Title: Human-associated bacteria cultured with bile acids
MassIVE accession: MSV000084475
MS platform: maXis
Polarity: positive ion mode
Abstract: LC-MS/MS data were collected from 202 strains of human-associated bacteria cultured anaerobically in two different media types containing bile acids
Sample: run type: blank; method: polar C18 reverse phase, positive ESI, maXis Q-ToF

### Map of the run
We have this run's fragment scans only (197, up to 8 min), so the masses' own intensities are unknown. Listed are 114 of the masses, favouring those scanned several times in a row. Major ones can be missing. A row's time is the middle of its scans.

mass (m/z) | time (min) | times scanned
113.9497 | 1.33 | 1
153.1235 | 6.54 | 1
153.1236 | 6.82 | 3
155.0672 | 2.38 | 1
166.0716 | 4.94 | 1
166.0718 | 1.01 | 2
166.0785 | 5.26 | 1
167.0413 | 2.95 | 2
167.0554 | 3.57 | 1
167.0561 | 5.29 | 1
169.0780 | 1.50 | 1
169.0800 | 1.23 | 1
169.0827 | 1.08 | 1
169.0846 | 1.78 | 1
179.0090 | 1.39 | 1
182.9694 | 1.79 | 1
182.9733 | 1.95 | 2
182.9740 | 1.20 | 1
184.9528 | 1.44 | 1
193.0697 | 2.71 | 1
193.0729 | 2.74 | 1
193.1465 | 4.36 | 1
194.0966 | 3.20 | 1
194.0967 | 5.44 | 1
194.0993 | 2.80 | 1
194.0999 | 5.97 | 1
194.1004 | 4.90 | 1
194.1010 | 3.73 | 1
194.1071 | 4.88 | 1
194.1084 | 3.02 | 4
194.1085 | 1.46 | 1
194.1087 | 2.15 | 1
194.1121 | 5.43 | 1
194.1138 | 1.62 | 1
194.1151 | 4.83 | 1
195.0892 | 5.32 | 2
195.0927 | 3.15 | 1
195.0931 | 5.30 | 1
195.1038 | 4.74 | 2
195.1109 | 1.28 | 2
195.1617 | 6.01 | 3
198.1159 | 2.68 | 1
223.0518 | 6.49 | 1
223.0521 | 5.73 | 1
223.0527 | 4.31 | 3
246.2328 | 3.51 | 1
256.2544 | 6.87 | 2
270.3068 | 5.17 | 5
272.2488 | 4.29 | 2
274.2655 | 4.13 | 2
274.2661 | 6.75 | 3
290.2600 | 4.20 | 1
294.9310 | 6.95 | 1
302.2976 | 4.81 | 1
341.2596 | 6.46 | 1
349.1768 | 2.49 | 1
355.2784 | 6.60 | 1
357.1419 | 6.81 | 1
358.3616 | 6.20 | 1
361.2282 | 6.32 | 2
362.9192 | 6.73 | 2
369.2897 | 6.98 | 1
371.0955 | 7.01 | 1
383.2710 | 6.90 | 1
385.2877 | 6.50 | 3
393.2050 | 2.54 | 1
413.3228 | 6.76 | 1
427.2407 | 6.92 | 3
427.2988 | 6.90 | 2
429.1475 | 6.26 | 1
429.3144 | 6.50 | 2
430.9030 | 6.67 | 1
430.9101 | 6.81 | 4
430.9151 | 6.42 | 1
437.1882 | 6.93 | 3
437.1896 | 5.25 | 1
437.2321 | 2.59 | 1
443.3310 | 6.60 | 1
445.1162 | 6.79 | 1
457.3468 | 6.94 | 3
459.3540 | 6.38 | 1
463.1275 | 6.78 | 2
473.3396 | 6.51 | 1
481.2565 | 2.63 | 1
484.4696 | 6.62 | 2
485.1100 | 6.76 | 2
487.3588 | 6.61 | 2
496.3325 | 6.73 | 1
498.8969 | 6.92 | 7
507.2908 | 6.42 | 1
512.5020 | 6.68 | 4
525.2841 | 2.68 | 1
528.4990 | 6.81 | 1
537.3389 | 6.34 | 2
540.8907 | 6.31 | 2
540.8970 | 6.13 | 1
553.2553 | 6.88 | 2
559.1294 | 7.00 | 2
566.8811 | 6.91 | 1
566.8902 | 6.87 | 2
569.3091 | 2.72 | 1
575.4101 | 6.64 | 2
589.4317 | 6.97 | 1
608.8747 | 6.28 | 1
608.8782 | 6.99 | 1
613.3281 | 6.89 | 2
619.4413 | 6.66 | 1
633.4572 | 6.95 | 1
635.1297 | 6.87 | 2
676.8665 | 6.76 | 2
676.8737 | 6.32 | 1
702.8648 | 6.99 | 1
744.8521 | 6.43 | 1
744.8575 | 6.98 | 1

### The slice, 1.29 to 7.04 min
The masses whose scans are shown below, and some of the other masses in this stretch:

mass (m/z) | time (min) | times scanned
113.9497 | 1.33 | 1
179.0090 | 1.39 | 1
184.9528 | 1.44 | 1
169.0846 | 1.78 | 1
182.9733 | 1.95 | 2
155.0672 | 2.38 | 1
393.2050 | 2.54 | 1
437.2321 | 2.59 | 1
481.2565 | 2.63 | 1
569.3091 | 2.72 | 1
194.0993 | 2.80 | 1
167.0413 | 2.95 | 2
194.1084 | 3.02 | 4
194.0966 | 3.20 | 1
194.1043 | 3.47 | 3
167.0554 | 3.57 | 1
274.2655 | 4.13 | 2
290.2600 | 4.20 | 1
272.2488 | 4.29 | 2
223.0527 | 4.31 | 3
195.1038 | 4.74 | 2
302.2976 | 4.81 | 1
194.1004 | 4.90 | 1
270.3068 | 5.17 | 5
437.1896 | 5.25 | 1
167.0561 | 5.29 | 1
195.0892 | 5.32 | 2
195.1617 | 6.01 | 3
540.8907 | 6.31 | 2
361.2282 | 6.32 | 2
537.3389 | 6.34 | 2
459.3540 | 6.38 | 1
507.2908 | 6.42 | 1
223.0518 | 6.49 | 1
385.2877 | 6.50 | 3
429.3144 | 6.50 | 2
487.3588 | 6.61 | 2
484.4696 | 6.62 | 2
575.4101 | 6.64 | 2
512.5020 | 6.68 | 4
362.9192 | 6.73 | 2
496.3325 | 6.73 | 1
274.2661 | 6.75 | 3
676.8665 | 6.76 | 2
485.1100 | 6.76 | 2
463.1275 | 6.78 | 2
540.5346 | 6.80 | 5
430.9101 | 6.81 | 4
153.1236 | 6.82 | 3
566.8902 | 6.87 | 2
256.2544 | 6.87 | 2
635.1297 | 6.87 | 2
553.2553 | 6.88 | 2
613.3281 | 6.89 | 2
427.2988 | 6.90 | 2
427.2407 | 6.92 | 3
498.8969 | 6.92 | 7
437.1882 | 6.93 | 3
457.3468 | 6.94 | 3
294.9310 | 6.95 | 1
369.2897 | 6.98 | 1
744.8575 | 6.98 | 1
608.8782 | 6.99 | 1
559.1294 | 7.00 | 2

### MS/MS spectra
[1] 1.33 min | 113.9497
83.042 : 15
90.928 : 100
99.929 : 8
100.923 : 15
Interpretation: Reads as inorganic or metal-containing ion.

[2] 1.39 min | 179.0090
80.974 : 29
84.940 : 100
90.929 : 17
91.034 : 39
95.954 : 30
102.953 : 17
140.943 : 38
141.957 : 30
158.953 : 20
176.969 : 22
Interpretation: Reads as inorganic or metal-containing ion.

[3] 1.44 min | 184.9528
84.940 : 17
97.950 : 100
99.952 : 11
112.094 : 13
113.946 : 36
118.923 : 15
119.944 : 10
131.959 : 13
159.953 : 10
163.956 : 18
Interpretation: Reads as inorganic or metal-containing ion.

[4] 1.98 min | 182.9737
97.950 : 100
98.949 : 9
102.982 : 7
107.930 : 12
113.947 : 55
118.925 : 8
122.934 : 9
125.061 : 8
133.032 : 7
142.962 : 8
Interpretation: Reads as inorganic or metal-containing ion.

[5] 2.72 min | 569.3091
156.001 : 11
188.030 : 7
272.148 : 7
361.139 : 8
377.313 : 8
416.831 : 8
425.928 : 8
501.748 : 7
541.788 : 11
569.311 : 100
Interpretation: Ion formula probably C29H41N6O6+. Another ion of the same compound would help confirm this.

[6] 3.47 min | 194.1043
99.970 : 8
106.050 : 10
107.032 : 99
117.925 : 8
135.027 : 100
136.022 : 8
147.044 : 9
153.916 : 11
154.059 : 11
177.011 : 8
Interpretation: Ion formula probably C8H12N5O+. This scan alone may not settle the call. Some main peaks are unassigned, so the spectrum may be mixed.

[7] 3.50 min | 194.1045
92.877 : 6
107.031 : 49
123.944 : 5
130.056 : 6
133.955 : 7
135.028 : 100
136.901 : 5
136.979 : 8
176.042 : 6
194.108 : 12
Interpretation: Ion formula probably C8H12N5O+. This scan alone may not settle the call. Some main peaks are unassigned, so the spectrum may be mixed.

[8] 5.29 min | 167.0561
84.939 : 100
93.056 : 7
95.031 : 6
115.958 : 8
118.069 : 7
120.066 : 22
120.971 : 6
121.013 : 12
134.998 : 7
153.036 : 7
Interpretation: Mass differences fit C2H6O to 121.013.

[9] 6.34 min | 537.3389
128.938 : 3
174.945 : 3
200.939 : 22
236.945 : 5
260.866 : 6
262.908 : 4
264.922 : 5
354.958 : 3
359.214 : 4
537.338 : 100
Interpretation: Ion formula probably C28H50NaO8+. This scan alone may not settle the call.

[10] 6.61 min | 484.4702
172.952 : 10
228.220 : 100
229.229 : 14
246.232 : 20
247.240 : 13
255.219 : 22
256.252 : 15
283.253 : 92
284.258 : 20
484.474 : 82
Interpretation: Ion formula probably C30H62NO3+. This scan alone may not settle the call.

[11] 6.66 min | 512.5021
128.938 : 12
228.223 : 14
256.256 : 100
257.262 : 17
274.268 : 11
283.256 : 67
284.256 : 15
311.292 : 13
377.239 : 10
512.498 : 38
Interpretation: Ion formula C32H66NO3+; adduct and structure open. This scan alone may not settle the call. Some main peaks are unassigned, so the spectrum may be mixed.

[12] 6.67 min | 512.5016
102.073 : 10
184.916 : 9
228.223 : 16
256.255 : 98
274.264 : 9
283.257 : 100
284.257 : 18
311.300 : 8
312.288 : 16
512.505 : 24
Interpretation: Ion formula probably C32H66NO3+. This scan alone may not settle the call. Some main peaks are unassigned, so the spectrum may be mixed.

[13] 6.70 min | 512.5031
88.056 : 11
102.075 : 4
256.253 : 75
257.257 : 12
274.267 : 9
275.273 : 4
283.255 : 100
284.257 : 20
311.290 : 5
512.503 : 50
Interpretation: Ion formula probably C32H66NO3+. This scan alone may not settle the call. Some main peaks are unassigned, so the spectrum may be mixed.

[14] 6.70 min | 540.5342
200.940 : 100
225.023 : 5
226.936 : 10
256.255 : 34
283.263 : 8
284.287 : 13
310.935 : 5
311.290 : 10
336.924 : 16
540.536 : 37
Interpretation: Ion formula probably C34H70NO3+. This scan alone may not settle the call. Some main peaks are unassigned, so the spectrum may be mixed.

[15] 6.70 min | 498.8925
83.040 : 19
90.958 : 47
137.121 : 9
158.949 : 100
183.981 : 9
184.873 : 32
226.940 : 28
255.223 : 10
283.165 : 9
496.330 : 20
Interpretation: Reads as inorganic or metal-containing ion. This scan alone may not settle the call.

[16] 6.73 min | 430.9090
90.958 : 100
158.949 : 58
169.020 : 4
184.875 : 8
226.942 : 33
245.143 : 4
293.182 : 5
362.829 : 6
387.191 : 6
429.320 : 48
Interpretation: Reads as inorganic or metal-containing ion.

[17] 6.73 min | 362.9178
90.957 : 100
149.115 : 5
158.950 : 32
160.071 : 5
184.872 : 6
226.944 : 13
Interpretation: Reads as inorganic or metal-containing ion.

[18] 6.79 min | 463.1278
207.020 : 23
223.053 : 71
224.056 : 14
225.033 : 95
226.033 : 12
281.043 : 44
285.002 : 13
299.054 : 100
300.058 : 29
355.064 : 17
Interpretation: Ion formula probably C23H22F3N2O3S+. This scan alone may not settle the call.
Peaks: 355.064 C20H12F3NS+•

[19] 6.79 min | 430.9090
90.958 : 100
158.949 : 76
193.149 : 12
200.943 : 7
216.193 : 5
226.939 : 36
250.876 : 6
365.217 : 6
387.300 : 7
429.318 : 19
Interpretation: Reads as inorganic or metal-containing ion.

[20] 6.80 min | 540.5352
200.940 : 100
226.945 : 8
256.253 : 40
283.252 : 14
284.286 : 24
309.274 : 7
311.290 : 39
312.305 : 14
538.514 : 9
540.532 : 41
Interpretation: Ion formula probably C34H70NO3+. This scan alone may not settle the call. Some main peaks are unassigned, so the spectrum may be mixed.

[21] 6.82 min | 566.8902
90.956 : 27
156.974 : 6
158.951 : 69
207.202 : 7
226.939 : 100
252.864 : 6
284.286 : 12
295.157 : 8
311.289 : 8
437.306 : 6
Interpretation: Reads as salt cluster ion.

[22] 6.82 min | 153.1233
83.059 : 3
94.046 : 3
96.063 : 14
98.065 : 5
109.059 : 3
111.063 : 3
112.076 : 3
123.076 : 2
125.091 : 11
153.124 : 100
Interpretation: Mass differences fit C2H4 to 125.091.

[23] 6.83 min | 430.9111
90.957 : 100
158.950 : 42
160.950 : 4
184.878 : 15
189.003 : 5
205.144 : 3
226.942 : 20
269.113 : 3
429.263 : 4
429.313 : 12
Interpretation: Reads as salt cluster ion.

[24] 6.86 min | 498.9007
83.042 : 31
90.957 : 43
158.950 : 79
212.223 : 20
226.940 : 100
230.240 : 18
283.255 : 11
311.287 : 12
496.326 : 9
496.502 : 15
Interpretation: Reads as salt cluster ion.

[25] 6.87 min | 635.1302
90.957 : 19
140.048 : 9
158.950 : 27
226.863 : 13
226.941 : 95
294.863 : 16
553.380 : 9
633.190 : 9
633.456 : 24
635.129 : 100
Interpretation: Reads as inorganic or metal-containing ion. This scan alone may not settle the call.

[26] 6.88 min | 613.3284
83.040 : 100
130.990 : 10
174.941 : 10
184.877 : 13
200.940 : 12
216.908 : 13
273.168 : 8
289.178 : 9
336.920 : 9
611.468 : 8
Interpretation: Ion formula probably C34H37N12+. This scan alone may not settle the call. Some main peaks are unassigned, so the spectrum may be mixed.

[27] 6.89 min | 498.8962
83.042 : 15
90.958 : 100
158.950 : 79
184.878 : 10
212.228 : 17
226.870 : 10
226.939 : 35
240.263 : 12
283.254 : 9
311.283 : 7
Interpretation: Reads as inorganic or metal-containing ion.

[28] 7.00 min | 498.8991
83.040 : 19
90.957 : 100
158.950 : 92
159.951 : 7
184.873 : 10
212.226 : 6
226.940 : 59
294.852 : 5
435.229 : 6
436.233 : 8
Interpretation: Reads as salt cluster ion.

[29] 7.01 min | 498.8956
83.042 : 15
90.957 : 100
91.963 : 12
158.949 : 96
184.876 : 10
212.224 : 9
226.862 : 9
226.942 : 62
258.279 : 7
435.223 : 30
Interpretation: Reads as inorganic or metal-containing ion.

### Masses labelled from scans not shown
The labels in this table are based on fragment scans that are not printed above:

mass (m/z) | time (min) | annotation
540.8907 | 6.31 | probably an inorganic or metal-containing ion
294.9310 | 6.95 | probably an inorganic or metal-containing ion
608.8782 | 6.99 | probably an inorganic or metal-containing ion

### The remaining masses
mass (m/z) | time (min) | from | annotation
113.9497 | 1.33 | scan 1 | probably an inorganic or metal-containing ion
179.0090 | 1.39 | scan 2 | probably an inorganic or metal-containing ion
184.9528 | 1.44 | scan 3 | probably an inorganic or metal-containing ion
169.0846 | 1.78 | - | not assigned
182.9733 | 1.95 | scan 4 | probably an inorganic or metal-containing ion
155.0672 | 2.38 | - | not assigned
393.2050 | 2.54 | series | likely a PEG-type polymer or detergent, in a series 44.026 Da apart in neutral mass
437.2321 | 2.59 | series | likely a PEG-type polymer or detergent, in a series 44.026 Da apart in neutral mass
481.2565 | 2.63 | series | likely a PEG-type polymer or detergent, in a series 44.026 Da apart in neutral mass
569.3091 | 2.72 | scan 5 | tentatively C29H41N6O6+
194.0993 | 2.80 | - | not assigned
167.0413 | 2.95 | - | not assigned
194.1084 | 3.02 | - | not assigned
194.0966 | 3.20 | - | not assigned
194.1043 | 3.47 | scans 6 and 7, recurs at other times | tentatively C8H12N5O+ (the spectrum may be mixed) (perhaps background, or a peak's tail)
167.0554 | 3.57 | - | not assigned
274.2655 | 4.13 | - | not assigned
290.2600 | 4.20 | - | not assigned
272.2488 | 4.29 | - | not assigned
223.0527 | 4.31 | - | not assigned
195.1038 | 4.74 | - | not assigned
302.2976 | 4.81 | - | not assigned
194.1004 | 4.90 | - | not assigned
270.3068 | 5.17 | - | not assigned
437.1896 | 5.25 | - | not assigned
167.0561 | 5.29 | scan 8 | not assigned
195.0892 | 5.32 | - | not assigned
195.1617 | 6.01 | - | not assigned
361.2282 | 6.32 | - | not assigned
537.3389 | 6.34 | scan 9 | tentatively C28H50NaO8+
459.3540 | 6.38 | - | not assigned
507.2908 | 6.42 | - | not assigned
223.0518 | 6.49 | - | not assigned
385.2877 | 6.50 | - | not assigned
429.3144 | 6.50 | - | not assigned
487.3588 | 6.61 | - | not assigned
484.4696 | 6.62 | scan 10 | tentatively C30H62NO3+
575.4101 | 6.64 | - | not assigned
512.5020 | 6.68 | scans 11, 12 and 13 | probably C32H66NO3+ (the spectrum may be mixed)
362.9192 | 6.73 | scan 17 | probably an inorganic or metal-containing ion
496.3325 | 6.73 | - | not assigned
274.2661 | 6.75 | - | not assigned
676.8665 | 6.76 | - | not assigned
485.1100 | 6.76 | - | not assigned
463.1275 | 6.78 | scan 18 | tentatively C23H22F3N2O3S+
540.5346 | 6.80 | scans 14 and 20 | tentatively C34H70NO3+ (the spectrum may be mixed)
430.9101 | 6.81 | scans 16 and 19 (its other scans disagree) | probably an inorganic or metal-containing ion
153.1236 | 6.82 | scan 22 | not assigned
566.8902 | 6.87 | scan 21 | probably a salt cluster ion
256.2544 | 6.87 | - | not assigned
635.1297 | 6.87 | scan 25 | probably an inorganic or metal-containing ion
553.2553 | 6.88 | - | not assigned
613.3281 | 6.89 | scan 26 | tentatively C34H37N12+ (the spectrum may be mixed)
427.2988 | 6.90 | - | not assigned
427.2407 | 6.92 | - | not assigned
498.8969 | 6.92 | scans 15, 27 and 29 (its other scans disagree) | probably an inorganic or metal-containing ion
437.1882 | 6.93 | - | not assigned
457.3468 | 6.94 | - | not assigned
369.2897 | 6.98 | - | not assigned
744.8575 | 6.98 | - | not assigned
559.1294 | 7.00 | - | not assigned